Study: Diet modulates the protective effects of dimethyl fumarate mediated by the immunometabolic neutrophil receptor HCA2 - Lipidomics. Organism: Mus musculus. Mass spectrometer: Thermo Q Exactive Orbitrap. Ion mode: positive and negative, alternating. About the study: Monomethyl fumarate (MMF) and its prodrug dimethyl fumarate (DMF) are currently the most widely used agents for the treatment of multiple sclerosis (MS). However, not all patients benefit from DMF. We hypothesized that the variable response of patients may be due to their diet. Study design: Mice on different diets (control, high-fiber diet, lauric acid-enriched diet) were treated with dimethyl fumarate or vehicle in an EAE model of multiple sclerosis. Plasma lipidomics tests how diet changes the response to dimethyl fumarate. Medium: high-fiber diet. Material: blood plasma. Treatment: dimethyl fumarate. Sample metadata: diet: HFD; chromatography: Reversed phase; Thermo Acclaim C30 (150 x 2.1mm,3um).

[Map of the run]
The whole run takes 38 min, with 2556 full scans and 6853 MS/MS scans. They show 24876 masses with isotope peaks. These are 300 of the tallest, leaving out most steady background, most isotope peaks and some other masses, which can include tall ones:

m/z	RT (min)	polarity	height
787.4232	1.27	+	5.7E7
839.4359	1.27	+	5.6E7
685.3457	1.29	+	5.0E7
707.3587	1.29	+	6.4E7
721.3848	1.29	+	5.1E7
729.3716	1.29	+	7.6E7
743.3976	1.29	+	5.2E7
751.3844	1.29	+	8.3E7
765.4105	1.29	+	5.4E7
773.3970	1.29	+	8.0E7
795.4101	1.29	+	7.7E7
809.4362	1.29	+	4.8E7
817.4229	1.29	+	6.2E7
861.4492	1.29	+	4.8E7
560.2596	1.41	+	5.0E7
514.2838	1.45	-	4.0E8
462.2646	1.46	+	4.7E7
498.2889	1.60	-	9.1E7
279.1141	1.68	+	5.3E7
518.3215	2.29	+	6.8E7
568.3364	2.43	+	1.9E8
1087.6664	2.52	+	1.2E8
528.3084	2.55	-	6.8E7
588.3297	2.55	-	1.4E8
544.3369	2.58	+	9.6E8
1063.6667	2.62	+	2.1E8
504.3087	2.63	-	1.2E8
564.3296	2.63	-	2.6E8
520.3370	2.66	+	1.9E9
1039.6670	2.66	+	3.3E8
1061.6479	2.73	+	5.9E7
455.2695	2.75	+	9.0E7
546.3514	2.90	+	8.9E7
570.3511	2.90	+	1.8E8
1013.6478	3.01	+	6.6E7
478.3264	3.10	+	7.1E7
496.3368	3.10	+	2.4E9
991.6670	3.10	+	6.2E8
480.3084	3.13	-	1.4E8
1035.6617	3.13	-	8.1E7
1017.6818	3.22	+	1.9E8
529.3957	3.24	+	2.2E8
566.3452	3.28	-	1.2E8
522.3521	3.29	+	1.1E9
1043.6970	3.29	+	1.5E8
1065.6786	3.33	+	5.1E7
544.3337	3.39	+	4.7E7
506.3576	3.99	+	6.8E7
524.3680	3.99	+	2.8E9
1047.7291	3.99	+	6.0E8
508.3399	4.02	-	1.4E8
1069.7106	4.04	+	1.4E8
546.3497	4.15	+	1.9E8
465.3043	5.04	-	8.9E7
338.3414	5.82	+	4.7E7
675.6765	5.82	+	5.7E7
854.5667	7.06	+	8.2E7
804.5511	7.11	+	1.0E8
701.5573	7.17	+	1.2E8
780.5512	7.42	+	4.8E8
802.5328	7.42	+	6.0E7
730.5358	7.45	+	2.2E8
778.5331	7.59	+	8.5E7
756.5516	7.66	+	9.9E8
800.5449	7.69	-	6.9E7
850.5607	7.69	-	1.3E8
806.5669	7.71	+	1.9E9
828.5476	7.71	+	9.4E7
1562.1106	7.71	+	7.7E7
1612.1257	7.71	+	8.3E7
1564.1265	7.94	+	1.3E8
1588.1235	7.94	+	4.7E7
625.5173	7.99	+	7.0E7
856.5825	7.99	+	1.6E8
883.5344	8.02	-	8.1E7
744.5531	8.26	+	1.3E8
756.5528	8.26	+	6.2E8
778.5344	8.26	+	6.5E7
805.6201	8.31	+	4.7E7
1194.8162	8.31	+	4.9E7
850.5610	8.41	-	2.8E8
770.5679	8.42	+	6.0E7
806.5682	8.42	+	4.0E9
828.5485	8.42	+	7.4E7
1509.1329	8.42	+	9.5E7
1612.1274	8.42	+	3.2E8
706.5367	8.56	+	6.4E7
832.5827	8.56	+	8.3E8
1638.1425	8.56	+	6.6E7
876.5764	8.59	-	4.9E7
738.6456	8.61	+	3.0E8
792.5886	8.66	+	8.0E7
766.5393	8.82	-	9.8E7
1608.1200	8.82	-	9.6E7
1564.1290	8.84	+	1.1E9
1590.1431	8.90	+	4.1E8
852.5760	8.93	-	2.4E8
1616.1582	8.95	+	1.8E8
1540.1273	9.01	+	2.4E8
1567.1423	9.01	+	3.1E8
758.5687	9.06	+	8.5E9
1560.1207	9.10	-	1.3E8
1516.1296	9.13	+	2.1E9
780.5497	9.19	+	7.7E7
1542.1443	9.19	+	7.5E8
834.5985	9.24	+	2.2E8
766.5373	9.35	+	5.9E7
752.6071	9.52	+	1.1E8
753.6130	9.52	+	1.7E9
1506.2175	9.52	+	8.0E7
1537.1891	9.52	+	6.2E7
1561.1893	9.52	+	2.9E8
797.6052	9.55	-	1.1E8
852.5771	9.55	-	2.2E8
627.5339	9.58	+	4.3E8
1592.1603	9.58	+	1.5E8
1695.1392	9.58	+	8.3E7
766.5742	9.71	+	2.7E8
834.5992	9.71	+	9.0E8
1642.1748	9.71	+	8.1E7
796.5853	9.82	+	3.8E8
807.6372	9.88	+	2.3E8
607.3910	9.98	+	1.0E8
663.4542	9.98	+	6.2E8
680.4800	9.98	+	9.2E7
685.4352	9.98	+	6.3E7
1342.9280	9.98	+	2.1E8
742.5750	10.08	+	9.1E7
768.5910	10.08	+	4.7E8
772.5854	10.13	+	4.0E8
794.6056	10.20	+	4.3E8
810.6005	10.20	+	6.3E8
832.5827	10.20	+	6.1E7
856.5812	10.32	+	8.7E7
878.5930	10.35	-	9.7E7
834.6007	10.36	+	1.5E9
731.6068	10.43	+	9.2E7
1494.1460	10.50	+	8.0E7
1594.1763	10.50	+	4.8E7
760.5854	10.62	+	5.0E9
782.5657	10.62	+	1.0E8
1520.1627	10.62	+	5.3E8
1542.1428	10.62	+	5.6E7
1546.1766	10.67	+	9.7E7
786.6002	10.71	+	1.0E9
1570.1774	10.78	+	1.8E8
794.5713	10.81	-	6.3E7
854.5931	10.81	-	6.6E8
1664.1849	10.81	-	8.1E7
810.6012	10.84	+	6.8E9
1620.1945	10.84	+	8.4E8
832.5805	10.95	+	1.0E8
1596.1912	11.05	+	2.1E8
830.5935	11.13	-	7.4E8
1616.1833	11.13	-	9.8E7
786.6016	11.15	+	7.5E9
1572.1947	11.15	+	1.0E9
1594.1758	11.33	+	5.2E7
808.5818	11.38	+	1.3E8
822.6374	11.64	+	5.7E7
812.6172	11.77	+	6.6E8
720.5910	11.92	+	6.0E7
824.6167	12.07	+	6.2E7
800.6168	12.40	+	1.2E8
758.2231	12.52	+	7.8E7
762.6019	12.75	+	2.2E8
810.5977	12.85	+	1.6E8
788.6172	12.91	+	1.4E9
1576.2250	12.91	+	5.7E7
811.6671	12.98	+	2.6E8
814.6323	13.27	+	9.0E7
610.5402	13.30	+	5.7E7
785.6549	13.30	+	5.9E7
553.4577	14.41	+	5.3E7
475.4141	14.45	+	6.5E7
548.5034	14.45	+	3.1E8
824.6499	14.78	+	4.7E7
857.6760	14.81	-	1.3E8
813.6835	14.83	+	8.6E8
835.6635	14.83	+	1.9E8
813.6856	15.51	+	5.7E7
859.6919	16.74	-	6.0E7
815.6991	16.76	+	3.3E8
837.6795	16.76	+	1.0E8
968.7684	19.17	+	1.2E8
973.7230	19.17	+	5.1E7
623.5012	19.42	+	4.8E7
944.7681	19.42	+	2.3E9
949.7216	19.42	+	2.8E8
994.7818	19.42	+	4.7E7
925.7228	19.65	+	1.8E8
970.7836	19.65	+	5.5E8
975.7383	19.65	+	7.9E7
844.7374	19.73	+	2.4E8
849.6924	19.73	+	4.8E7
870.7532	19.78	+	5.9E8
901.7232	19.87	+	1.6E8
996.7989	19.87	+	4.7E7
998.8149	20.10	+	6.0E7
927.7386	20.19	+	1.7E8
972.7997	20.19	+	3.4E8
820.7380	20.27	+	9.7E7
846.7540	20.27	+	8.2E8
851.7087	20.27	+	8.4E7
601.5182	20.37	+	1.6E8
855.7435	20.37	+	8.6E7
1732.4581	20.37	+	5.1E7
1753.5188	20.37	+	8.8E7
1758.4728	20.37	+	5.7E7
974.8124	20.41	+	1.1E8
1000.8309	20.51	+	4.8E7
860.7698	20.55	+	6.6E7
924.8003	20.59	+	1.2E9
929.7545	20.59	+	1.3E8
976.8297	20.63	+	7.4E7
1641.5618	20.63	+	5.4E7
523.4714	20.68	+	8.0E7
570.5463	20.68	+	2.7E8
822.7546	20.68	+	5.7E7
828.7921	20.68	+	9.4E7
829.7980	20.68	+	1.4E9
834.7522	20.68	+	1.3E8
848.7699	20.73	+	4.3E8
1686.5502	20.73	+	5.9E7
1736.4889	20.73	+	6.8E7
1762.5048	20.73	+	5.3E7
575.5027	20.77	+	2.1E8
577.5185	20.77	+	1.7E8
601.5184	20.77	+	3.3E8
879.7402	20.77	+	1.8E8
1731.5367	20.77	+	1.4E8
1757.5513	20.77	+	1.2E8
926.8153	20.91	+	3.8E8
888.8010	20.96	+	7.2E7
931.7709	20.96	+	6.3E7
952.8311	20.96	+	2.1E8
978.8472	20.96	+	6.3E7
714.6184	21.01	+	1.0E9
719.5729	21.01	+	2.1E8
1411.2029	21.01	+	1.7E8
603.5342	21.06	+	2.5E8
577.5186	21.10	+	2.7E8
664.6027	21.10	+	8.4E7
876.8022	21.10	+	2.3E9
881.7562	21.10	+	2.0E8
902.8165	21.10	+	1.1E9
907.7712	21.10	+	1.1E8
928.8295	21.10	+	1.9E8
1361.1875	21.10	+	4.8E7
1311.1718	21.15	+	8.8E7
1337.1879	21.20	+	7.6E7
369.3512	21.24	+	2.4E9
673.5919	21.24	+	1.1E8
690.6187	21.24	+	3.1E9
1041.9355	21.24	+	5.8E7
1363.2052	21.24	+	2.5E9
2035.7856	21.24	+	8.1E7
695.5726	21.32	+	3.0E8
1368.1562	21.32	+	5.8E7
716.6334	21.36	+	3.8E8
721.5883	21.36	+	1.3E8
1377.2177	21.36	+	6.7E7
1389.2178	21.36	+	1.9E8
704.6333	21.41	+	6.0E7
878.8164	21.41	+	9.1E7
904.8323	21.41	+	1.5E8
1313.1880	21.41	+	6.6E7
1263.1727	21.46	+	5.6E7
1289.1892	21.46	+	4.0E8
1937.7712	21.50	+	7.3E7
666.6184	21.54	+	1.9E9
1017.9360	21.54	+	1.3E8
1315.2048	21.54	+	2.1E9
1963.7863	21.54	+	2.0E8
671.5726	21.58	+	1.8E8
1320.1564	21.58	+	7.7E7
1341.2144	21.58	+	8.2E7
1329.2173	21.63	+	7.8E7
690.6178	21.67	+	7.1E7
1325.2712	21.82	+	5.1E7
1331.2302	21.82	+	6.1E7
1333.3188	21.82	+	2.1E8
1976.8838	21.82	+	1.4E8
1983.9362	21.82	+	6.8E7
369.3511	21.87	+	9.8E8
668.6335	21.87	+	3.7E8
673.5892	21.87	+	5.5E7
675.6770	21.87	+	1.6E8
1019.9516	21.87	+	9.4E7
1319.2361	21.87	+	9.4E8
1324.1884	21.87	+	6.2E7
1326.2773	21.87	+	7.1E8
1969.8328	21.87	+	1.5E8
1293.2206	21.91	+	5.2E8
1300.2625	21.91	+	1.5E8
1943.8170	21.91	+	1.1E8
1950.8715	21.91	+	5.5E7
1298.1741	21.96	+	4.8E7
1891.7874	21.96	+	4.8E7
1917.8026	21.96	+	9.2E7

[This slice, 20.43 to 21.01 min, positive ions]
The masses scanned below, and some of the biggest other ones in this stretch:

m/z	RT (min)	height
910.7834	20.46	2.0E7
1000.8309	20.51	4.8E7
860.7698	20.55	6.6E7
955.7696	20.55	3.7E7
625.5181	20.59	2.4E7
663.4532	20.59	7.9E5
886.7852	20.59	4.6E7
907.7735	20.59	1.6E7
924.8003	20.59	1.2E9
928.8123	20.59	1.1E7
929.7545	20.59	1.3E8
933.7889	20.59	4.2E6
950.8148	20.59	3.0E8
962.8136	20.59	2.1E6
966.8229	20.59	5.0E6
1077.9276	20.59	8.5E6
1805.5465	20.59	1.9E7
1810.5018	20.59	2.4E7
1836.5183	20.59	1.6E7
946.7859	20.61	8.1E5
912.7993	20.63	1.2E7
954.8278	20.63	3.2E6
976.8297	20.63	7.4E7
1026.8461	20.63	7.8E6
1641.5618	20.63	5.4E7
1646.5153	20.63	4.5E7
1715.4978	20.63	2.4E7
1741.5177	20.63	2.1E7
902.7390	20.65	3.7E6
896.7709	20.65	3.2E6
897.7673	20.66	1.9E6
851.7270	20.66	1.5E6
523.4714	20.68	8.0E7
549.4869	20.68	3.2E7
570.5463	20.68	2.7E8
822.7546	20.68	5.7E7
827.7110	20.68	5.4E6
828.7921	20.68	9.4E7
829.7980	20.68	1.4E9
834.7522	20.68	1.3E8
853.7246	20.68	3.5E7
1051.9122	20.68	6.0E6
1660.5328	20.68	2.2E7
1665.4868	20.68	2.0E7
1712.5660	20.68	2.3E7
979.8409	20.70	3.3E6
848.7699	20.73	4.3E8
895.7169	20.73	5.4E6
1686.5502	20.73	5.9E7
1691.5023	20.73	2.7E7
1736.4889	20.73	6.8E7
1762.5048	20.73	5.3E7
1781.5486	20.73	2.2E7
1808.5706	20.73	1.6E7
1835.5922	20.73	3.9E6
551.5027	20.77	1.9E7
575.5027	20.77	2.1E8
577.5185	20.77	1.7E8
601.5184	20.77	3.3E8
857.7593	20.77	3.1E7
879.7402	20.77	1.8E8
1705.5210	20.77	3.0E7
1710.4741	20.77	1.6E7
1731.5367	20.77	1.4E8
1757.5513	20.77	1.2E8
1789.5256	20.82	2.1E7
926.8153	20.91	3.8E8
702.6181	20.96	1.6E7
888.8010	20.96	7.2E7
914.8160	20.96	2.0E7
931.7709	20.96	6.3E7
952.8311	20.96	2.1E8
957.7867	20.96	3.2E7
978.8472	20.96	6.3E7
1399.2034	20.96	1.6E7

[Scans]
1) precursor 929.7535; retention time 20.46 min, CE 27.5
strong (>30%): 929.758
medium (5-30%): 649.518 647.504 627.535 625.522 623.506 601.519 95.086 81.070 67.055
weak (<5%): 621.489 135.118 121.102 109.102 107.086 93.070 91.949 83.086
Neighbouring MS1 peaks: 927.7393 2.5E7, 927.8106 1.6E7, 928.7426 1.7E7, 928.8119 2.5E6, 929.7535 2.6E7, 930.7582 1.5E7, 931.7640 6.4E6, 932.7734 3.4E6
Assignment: Ion formula probably C59H102NaO6+.
Fragment ions: m/z 929.758 C59H102NaO6+ (precursor) | m/z 135.118 C10H15+ | m/z 121.102 C9H13+ | m/z 109.102 C8H13+ | m/z 107.086 C8H11+ | m/z 95.086 C7H11+ | m/z 93.070 C7H9+ | m/z 83.086 C6H11+ | m/z 81.070 C6H9+ | m/z 67.055 C5H7+

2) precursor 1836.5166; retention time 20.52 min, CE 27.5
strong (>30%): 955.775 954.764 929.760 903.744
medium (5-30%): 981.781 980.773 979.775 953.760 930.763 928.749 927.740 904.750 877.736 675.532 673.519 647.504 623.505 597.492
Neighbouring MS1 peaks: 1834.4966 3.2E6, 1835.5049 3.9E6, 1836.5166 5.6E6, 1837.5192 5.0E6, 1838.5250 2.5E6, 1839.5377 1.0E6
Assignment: Comes out with scan 1, and the two masses fit one molecule, C59H102O6, as [M+Na]+ there and [2M+Na]+ here. That would make the ion C118H204NaO12+.

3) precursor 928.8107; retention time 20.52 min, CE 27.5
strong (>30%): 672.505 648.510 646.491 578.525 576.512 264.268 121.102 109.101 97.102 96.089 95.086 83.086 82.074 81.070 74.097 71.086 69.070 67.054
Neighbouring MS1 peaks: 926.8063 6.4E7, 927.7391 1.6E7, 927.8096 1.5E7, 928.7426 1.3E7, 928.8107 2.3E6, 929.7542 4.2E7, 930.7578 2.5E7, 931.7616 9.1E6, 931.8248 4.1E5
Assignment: Small ions: 121.102 C9H13+, 109.101 C8H13+, 97.102 C7H13+, 95.086 C7H11+, 83.086 C6H11+, 81.070 C6H9+, 74.097 C4H12N+, 71.086 C5H11+, 69.070 C5H9+, 67.054 C5H7+. The spectrum may be mixed.

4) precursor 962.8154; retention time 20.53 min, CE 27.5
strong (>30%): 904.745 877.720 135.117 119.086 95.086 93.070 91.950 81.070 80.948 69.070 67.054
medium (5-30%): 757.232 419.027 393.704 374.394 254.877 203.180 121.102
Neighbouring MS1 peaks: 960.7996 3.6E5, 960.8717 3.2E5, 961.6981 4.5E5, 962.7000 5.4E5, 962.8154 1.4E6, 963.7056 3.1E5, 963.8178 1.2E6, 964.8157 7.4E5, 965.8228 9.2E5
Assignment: Ion formula probably C62H108NO6+. Confidence 0.62.
Fragment ions: m/z 904.745 C58H98NO6+ (C4H10 lost) | m/z 203.180 C15H23+ | m/z 135.117 C10H15+ | m/z 121.102 C9H13+ | m/z 119.086 C9H11+ | m/z 95.086 C7H11+ | m/z 93.070 C7H9+ | m/z 81.070 C6H9+ | m/z 69.070 C5H9+ | m/z 67.054 C5H7+

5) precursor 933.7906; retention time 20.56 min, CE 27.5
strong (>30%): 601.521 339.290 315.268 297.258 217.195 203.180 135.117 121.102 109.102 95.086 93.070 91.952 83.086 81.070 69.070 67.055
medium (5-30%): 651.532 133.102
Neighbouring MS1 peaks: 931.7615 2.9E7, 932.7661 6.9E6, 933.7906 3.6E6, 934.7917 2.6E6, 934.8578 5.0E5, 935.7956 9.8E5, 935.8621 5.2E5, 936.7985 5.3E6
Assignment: Ion formula probably C61H105O6+.
Fragment ions: m/z 651.532 C43H71O4+ | m/z 601.521 C39H69O4+ | m/z 339.290 C21H39O3+ | m/z 315.268 C22H35O+ | m/z 297.258 C22H33+ | m/z 217.195 C16H25+ | m/z 203.180 C15H23+ | m/z 135.117 C10H15+ | m/z 133.102 C10H13+ | m/z 121.102 C9H13+ | m/z 109.102 C8H13+ | m/z 95.086 C7H11+ | m/z 93.070 C7H9+ | m/z 83.086 C6H11+ | m/z 81.070 C6H9+ | m/z 69.070 C5H9+ | m/z 67.055 C5H7+

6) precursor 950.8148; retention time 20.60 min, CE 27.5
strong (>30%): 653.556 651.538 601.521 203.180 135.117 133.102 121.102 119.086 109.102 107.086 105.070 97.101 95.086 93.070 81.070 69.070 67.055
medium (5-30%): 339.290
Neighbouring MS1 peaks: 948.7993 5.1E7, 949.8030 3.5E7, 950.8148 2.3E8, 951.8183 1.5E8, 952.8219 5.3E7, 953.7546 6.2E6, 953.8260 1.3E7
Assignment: Appears at about the same time as scan 5, and together they fit one molecule, C61H104O6, as [M+H]+ there and [M+NH4]+ here. [M+NH4]+ of TG 58:7, C61H104O6 (rule-based lipid annotation).
Fragment ions: m/z 653.556 C43H73O4+ | m/z 651.538 C43H71O4+ | m/z 601.521 C39H69O4+ | m/z 339.290 C21H39O3+ | m/z 203.180 C15H23+ | m/z 135.117 C10H15+ | m/z 133.102 C10H13+ | m/z 121.102 C9H13+ | m/z 119.086 C9H11+ | m/z 109.102 C8H13+ | m/z 107.086 C8H11+ | m/z 105.070 C8H9+ | m/z 97.101 C7H13+ | m/z 95.086 C7H11+ | m/z 93.070 C7H9+ | m/z 81.070 C6H9+ | m/z 69.070 C5H9+ | m/z 67.055 C5H7+

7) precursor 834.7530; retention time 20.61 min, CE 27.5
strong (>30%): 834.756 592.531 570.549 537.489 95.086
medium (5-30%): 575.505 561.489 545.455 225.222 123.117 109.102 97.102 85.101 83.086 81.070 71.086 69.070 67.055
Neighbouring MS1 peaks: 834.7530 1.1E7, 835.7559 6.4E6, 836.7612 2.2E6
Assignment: Ion formula probably C52H100NO6+. Confidence 0.58.
Fragment ions: m/z 834.756 C52H100NO6+ (precursor) | m/z 592.531 C37H70NO4+ | m/z 575.505 C37H67O4+ | m/z 570.549 C35H72NO4+ | m/z 561.489 C36H65O4+ | m/z 537.489 C34H65O4+ | m/z 225.222 C15H29O+ | m/z 123.117 C9H15+ | m/z 109.102 C8H13+ | m/z 97.102 C7H13+ | m/z 95.086 C7H11+ | m/z 85.101 C6H13+ | m/z 83.086 C6H11+ | m/z 81.070 C6H9+ | m/z 71.086 C5H11+ | m/z 69.070 C5H9+ | m/z 67.055 C5H7+

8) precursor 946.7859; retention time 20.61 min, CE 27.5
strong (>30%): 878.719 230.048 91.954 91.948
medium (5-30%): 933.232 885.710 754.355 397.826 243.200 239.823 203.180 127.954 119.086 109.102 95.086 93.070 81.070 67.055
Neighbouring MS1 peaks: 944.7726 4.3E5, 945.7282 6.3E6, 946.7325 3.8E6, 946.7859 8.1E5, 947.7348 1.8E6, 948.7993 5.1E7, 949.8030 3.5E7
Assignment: The ion is C59H105NNaO6+. Another ion of the same compound would help confirm this. Much of the strong signal is not assigned to this ion. The spectrum may be mixed.

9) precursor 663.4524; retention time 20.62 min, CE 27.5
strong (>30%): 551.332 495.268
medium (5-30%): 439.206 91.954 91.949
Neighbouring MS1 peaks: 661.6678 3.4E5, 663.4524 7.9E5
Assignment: [M+H]+ of C42H63O4P; best candidate, uncertain: Tris(2,4-di-tert-butylphenyl)phosphate, CC(C)(C)c1ccc(OP(=O)(Oc2ccc(C(C)(C)C)cc2C(C)(C)C)Oc2ccc(C(C)(C)C)cc2C(C)(C)C)c(C(C)(C)C)c1. Confidence 0.69.
Fragment ions: m/z 551.332 C34H48O4P+ | m/z 495.268 C30H40O4P+ | m/z 439.206 C26H32O4P+
Ranked candidates for C42H63O4P [M+H]+: Tris(2,4-di-tert-butylphenyl)phosphate, CC(C)(C)c1ccc(OP(=O)(Oc2ccc(C(C)(C)C)cc2C(C)(C)C)Oc2ccc(C(C)(C)C)cc2C(C)(C)C)c(C(C)(C)C)c1 (0.69) | tris(3,5-ditert-butylphenyl) phosphate, CC(C)(C)c1cc(OP(=O)(Oc2cc(C(C)(C)C)cc(C(C)(C)C)c2)Oc2cc(C(C)(C)C)cc(C(C)(C)C)c2)cc(C(C)(C)C)c1 (0.07) | none of these (0.24)

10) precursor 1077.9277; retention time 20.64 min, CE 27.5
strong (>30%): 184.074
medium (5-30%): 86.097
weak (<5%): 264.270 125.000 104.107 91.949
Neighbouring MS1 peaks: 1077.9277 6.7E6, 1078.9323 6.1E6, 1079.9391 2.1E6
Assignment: Ion formula probably C65H126N2O7P+. Confidence 0.64.
Fragment ions: m/z 184.074 C5H15NO4P+ | m/z 86.097 C5H12N+

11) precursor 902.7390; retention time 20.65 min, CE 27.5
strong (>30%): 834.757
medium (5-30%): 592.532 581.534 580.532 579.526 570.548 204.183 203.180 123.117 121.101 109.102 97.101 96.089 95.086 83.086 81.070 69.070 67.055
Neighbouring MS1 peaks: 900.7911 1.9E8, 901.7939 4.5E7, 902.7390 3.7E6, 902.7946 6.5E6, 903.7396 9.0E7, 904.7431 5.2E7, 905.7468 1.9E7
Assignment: Small ions: 123.117 C9H15+, 121.101 C9H13+, 109.102 C8H13+, 97.101 C7H13+, 95.086 C7H11+, 83.086 C6H11+, 81.070 C6H9+, 69.070 C5H9+, 67.055 C5H7+. The spectrum may be mixed.

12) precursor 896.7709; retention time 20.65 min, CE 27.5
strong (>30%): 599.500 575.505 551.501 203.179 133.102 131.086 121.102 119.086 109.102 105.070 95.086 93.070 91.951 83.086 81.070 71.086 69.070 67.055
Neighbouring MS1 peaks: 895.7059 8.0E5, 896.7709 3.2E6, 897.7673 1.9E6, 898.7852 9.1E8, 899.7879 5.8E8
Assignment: Likely formula C57H98O6 ([M+NH4]+, ion C57H102NO6+). Confidence 1.00. Class: Glycerolipids.
Fragment ions: m/z 575.505 C37H67O4+ | m/z 551.501 C35H67O4+ | m/z 203.179 C15H23+ | m/z 133.102 C10H13+ | m/z 131.086 C10H11+ | m/z 121.102 C9H13+ | m/z 119.086 C9H11+ | m/z 109.102 C8H13+ | m/z 105.070 C8H9+ | m/z 95.086 C7H11+ | m/z 93.070 C7H9+ | m/z 83.086 C6H11+ | m/z 81.070 C6H9+ | m/z 71.086 C5H11+ | m/z 69.070 C5H9+ | m/z 67.055 C5H7+

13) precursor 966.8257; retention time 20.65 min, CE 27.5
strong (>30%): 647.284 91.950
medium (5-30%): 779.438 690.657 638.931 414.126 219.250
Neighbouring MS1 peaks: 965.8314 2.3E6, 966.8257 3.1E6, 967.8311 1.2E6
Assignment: Ion formula probably C62H110NO6+. What was isolated is the M+2 isotope of that ion.

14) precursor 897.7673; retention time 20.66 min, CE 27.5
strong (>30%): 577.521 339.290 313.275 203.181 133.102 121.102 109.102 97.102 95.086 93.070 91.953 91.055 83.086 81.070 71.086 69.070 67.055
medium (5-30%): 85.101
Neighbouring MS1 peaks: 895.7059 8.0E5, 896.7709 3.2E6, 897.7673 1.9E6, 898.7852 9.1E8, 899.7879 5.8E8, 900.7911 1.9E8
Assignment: Ion formula probably C57H102NO6+.

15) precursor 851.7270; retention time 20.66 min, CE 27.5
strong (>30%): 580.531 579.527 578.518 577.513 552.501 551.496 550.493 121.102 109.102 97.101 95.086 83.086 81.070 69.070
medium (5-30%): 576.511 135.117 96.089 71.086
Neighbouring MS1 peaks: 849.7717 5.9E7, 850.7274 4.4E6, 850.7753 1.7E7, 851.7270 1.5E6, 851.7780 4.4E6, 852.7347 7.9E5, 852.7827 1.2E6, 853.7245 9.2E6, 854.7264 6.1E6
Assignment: Small ions: 135.117 C10H15+, 121.102 C9H13+, 109.102 C8H13+, 97.101 C7H13+, 95.086 C7H11+, 83.086 C6H11+, 81.070 C6H9+, 71.086 C5H11+, 69.070 C5H9+. The spectrum may be mixed.

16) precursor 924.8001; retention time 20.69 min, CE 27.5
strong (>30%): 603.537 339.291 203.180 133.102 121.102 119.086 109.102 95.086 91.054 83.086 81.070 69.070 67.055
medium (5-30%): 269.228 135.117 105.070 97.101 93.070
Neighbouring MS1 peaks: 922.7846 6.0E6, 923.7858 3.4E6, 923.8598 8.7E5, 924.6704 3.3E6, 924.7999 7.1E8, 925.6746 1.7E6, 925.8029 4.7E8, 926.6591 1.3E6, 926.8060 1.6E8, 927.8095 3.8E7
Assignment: This mass peaks at the same time as that of scan 1, and the two masses fit one molecule, C59H102O6, as [M+Na]+ there and [M+NH4]+ here. triacylglycerol; TG 56:6; C59H102O6; [M+NH4]+.
Fragment ions: m/z 603.537 C39H71O4+ | m/z 339.291 C21H39O3+ | m/z 269.228 C20H29+ | m/z 203.180 C15H23+ | m/z 135.117 C10H15+ | m/z 133.102 C10H13+ | m/z 121.102 C9H13+ | m/z 119.086 C9H11+ | m/z 109.102 C8H13+ | m/z 105.070 C8H9+ | m/z 97.101 C7H13+ | m/z 95.086 C7H11+ | m/z 93.070 C7H9+ | m/z 91.054 C7H7+ | m/z 83.086 C6H11+ | m/z 81.070 C6H9+ | m/z 69.070 C5H9+ | m/z 67.055 C5H7+

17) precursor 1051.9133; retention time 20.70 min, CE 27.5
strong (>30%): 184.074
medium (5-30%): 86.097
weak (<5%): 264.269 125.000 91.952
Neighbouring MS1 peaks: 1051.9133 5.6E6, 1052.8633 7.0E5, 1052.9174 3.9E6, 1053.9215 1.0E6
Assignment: Likely formula C63H120NO7P ([M+NH4]+, ion C63H124N2O7P+). Confidence 0.72.
Fragment ions: m/z 184.074 C5H15NO4P+ | m/z 86.097 C5H12N+
Ranked candidates for C63H123N2O7P [M+H]+: CCCCCCCCC=CCCCCCCCCCCCCCC(=O)OC(C=CCCCCCCCCCCCCC)C(COP(=O)([O-])OCC[N+](C)(C)C)NC(=O)CCCCCCCCCCCCCCC (0.06) | CCCCCCCCC=CCCCCCCCCCCCC(=O)OC(C=CCCCCCCCCCCCCC)C(COP(=O)([O-])OCC[N+](C)(C)C)NC(=O)CCCCCCCCCCCCCCCCC (0.04) | none of these (0.90)

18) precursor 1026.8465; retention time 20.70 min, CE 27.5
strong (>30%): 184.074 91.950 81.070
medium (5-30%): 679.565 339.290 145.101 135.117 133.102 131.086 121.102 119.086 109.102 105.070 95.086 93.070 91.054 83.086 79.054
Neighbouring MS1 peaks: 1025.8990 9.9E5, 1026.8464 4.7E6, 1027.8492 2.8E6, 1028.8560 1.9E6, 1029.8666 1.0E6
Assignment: Small ions: 145.101 C11H13+, 135.117 C10H15+, 133.102 C10H13+, 131.086 C10H11+, 121.102 C9H13+, 119.086 C9H11+, 109.102 C8H13+, 105.070 C8H9+, 95.086 C7H11+, 93.070 C7H9+, 91.054 C7H7+, 83.086 C6H11+, 81.070 C6H9+, 79.054 C6H7+. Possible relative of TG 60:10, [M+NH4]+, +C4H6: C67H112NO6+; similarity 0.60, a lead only.

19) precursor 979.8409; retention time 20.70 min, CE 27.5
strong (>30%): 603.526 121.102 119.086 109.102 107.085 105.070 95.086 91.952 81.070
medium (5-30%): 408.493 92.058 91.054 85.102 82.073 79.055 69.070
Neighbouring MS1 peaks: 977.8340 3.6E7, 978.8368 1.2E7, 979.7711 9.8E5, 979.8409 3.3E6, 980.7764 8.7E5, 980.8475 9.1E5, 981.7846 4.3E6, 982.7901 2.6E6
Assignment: Ion formula probably C62H111N2O6+. Another ion of the same compound would help confirm this. Confidence 0.76.
Fragment ions: m/z 603.526 C41H67N2O+ | m/z 121.102 C9H13+ | m/z 119.086 C9H11+ | m/z 109.102 C8H13+ | m/z 107.085 C8H11+ | m/z 105.070 C8H9+ | m/z 95.086 C7H11+ | m/z 91.054 C7H7+ | m/z 85.102 C6H13+ | m/z 81.070 C6H9+ | m/z 79.055 C6H7+ | m/z 69.070 C5H9+

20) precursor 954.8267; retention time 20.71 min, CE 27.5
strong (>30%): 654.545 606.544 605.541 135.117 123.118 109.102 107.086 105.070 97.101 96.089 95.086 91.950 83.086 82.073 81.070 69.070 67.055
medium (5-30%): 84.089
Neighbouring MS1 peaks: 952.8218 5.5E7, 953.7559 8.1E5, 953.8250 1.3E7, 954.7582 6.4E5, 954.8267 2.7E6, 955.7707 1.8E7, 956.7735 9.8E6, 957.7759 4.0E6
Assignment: Small ions: 135.117 C10H15+, 123.118 C9H15+, 109.102 C8H13+, 107.086 C8H11+, 105.070 C8H9+, 97.101 C7H13+, 95.086 C7H11+, 83.086 C6H11+, 81.070 C6H9+, 69.070 C5H9+, 67.055 C5H7+.

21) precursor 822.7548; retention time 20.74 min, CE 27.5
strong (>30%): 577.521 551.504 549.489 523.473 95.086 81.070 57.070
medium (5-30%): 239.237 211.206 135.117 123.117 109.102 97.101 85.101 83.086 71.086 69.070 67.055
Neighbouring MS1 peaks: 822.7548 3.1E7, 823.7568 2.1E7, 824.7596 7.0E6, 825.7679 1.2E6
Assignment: Level 3: TG 48:1 | C51H96O6 | [M+NH4]+.
Fragment ions: m/z 577.521 C37H69O4+ | m/z 551.504 C35H67O4+ | m/z 549.489 C35H65O4+ | m/z 523.473 C33H63O4+ | m/z 239.237 C16H31O+ | m/z 211.206 C14H27O+ | m/z 135.117 C10H15+ | m/z 123.117 C9H15+ | m/z 109.102 C8H13+ | m/z 97.101 C7H13+ | m/z 95.086 C7H11+ | m/z 85.101 C6H13+ | m/z 83.086 C6H11+ | m/z 81.070 C6H9+ | m/z 71.086 C5H11+ | m/z 69.070 C5H9+ | m/z 67.055 C5H7+ | m/z 57.070 C4H9+

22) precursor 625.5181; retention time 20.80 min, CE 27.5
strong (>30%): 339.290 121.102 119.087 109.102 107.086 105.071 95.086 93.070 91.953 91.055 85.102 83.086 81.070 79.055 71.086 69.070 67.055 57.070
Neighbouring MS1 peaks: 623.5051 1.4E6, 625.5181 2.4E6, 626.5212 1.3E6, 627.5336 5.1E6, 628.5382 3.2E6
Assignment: Likely formula C41H70O5 ([M+H-H2O]+, ion C41H69O4+). Confidence 0.88. Class: Glycerolipids.
Fragment ions: m/z 339.290 C21H39O3+ | m/z 121.102 C9H13+ | m/z 119.087 C9H11+ | m/z 109.102 C8H13+ | m/z 107.086 C8H11+ | m/z 105.071 C8H9+ | m/z 95.086 C7H11+ | m/z 93.070 C7H9+ | m/z 91.055 C7H7+ | m/z 85.102 C6H13+ | m/z 83.086 C6H11+ | m/z 81.070 C6H9+ | m/z 79.055 C6H7+ | m/z 71.086 C5H11+ | m/z 69.070 C5H9+ | m/z 67.055 C5H7+ | m/z 57.070 C4H9+

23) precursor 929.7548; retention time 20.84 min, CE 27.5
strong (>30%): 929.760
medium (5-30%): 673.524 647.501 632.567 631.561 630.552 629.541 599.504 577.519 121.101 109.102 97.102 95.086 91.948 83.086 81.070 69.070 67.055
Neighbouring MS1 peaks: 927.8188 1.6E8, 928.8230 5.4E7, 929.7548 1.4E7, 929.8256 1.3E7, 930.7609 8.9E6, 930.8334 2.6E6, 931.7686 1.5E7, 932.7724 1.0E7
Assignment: Comes out with scan 16, and together they fit one molecule, C59H102O6, as [M+NH4]+ there and [M+Na]+ here. So this ion is probably C59H102NaO6+.
Fragment ions: m/z 929.760 C59H102NaO6+ (precursor) | m/z 673.524 C43H70NaO4+ | m/z 631.561 C39H76NaO4+ | m/z 121.101 C9H13+ | m/z 109.102 C8H13+ | m/z 97.102 C7H13+ | m/z 95.086 C7H11+ | m/z 83.086 C6H11+ | m/z 81.070 C6H9+ | m/z 69.070 C5H9+ | m/z 67.055 C5H7+

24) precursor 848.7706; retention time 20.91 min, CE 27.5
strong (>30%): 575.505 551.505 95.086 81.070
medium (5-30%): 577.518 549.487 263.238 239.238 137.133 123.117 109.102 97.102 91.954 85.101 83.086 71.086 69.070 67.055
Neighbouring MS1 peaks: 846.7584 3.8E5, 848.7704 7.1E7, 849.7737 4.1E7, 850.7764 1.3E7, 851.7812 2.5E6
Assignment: [M+NH4]+ of TG 50:2, C53H98O6 (rule-based lipid annotation). Sum composition; the individual chains are not resolved.
Fragment ions: m/z 577.518 C37H69O4+ | m/z 575.505 C37H67O4+ | m/z 551.505 C35H67O4+ | m/z 549.487 C35H65O4+ | m/z 263.238 C18H31O+ | m/z 239.238 C16H31O+ | m/z 137.133 C10H17+ | m/z 123.117 C9H15+ | m/z 109.102 C8H13+ | m/z 97.102 C7H13+ | m/z 95.086 C7H11+ | m/z 85.101 C6H13+ | m/z 83.086 C6H11+ | m/z 81.070 C6H9+ | m/z 71.086 C5H11+ | m/z 69.070 C5H9+ | m/z 67.055 C5H7+

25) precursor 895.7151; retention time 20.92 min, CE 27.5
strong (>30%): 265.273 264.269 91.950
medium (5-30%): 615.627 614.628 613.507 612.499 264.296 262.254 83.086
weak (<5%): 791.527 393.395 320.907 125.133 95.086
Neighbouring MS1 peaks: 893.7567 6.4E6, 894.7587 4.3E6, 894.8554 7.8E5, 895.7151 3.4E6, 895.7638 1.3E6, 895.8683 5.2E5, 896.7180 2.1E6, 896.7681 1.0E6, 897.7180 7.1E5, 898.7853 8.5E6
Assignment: The ion is C55H100KO6+. Another ion of the same compound would help confirm this. Much of the strong signal is not assigned to this ion.

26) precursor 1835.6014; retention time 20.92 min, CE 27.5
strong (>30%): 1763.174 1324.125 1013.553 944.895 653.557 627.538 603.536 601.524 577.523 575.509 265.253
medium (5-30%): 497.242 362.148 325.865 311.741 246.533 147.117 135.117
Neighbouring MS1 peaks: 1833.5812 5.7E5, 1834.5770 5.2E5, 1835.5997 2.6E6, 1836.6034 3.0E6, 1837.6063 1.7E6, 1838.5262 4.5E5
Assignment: Ion formula probably C118H212NO12+. Another ion of the same compound would help confirm this. Much of the strong signal is not assigned to this ion.

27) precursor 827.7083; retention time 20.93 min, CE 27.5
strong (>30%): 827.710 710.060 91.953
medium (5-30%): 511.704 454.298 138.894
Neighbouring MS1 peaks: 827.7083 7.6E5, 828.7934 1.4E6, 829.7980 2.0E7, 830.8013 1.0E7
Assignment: Appears at about the same time as scan 21, and the two masses fit one molecule, C51H96O6, as [M+NH4]+ there and [M+Na]+ here. So this ion is probably C51H96NaO6+.

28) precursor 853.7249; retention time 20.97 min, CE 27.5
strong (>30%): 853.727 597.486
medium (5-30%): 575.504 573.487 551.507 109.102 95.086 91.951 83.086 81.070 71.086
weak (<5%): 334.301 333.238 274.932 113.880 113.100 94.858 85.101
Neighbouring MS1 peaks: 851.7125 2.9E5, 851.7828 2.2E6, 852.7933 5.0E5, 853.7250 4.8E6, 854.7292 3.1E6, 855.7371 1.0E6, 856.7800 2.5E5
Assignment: Appears at about the same time as scan 24, and together they fit one molecule, C53H98O6, as [M+NH4]+ there and [M+Na]+ here. So this ion is probably C53H98NaO6+.
Fragment ions: m/z 853.727 C53H98NaO6+ (precursor) | m/z 597.486 C37H66NaO4+ | m/z 109.102 C8H13+ | m/z 95.086 C7H11+ | m/z 85.101 C6H13+ | m/z 83.086 C6H11+ | m/z 81.070 C6H9+ | m/z 71.086 C5H11+

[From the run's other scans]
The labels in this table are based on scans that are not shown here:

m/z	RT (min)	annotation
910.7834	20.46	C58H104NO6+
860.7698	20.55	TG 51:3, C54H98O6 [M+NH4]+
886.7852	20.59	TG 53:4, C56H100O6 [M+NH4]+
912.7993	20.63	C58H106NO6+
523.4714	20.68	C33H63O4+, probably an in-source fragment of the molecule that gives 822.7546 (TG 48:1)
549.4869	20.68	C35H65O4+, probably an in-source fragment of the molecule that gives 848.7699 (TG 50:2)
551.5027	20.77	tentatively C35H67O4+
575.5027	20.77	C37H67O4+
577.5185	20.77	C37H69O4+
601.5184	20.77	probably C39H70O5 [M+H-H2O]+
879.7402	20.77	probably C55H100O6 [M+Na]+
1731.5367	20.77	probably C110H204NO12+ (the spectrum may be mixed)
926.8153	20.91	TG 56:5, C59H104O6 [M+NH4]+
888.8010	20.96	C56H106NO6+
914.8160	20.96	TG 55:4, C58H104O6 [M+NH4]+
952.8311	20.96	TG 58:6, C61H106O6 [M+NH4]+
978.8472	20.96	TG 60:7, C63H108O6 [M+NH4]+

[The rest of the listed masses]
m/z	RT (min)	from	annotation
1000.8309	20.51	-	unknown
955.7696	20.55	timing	probably [M+Na]+ of the molecule that gives 950.8148 (TG 58:7)
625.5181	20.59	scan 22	probably C41H70O5 [M+H-H2O]+
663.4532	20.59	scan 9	tentatively Tris(2,4-di-tert-butylphenyl)phosphate, C42H63O4P [M+H]+, usually a lab contaminant
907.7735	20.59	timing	probably [M+H]+ of the molecule that gives 924.8003 (TG 56:6)
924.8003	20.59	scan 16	TG 56:6, C59H102O6 [M+NH4]+
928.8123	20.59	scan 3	unknown
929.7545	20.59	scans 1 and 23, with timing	probably [M+Na]+ of the molecule that gives 924.8003 (TG 56:6)
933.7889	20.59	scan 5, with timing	probably [M+H]+ of the molecule that gives 950.8148 (TG 58:7)
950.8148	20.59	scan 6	TG 58:7, C61H104O6 [M+NH4]+
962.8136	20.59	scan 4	tentatively C62H108NO6+
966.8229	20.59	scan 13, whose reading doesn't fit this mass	unknown
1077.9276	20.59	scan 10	tentatively C65H126N2O7P+
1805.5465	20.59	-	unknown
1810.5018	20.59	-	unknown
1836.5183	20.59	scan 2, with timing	probably [2M+Na]+ of the molecule that gives 924.8003 (TG 56:6)
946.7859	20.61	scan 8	probably C59H105NNaO6+ (the spectrum may be mixed)
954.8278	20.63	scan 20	unknown
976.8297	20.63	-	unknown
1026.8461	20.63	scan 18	unknown
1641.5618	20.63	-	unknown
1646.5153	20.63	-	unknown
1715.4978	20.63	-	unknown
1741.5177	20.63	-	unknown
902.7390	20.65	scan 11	unknown
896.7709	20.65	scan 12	probably C57H98O6 [M+NH4]+
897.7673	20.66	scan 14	perhaps an isotope peak of C57H102NO6+
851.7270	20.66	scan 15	unknown
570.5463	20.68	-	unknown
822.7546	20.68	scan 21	TG 48:1, C51H96O6 [M+NH4]+
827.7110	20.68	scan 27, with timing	probably [M+Na]+ of the molecule that gives 822.7546 (TG 48:1)
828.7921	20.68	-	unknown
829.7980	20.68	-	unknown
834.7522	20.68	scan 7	tentatively C52H100NO6+
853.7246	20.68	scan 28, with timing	probably [M+Na]+ of the molecule that gives 848.7699 (TG 50:2)
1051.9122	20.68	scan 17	probably C63H120NO7P [M+NH4]+
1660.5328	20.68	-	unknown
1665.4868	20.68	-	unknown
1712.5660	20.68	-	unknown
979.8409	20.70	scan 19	tentatively C62H111N2O6+
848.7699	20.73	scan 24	TG 50:2, C53H98O6 [M+NH4]+
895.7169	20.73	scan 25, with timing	probably [M+K]+ of the molecule that gives 879.7402 (C55H100O6)
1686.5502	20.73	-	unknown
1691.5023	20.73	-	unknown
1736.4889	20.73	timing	probably [2M+Na]+ of the molecule that gives 879.7402 (C55H100O6)
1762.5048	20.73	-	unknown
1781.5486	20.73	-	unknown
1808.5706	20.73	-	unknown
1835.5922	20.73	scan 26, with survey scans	probably an isotope peak of 1834.5852, and not the ion that its scan alone suggests
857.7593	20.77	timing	probably [M+H]+ of the molecule that gives 879.7402 (C55H100O6)
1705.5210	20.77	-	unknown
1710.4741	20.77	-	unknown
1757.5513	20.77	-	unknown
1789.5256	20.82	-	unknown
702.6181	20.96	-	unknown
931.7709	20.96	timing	probably [M+Na]+ of the molecule that gives 926.8153 (TG 56:5)
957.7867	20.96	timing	probably [M+Na]+ of the molecule that gives 952.8311 (TG 58:6)
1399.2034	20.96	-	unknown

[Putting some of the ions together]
- At 20.59 min, 4 masses probably come from one molecule, TG 56:6 (C59H102O6): 924.8003 [M+NH4]+, 907.7735 [M+H]+, 929.7545 [M+Na]+ and 1836.5183 [2M+Na]+.
- At 20.59 min, 3 masses probably come from one molecule, TG 58:7 (C61H104O6): 950.8148 [M+NH4]+, 933.7889 [M+H]+ and 955.7696 [M+Na]+.
- At 20.68 min, 3 masses probably come from one molecule, TG 48:1 (C51H96O6): 822.7546 [M+NH4]+, 827.7110 [M+Na]+ and 523.4714 fragment.
- At 20.73 min, 3 masses probably come from one molecule, TG 50:2 (C53H98O6): 848.7699 [M+NH4]+, 853.7246 [M+Na]+ and 549.4869 fragment.
- At 20.77 min, 4 masses probably come from one molecule, C55H100O6: 879.7402 [M+Na]+, 857.7593 [M+H]+, 895.7169 [M+K]+ and 1736.4889 [2M+Na]+.
- At 20.91 min, 2 masses probably come from one molecule, TG 56:5 (C59H104O6): 926.8153 [M+NH4]+ and 931.7709 [M+Na]+.
- At 20.96 min, 2 masses probably come from one molecule, TG 58:6 (C61H106O6): 952.8311 [M+NH4]+ and 957.7867 [M+Na]+.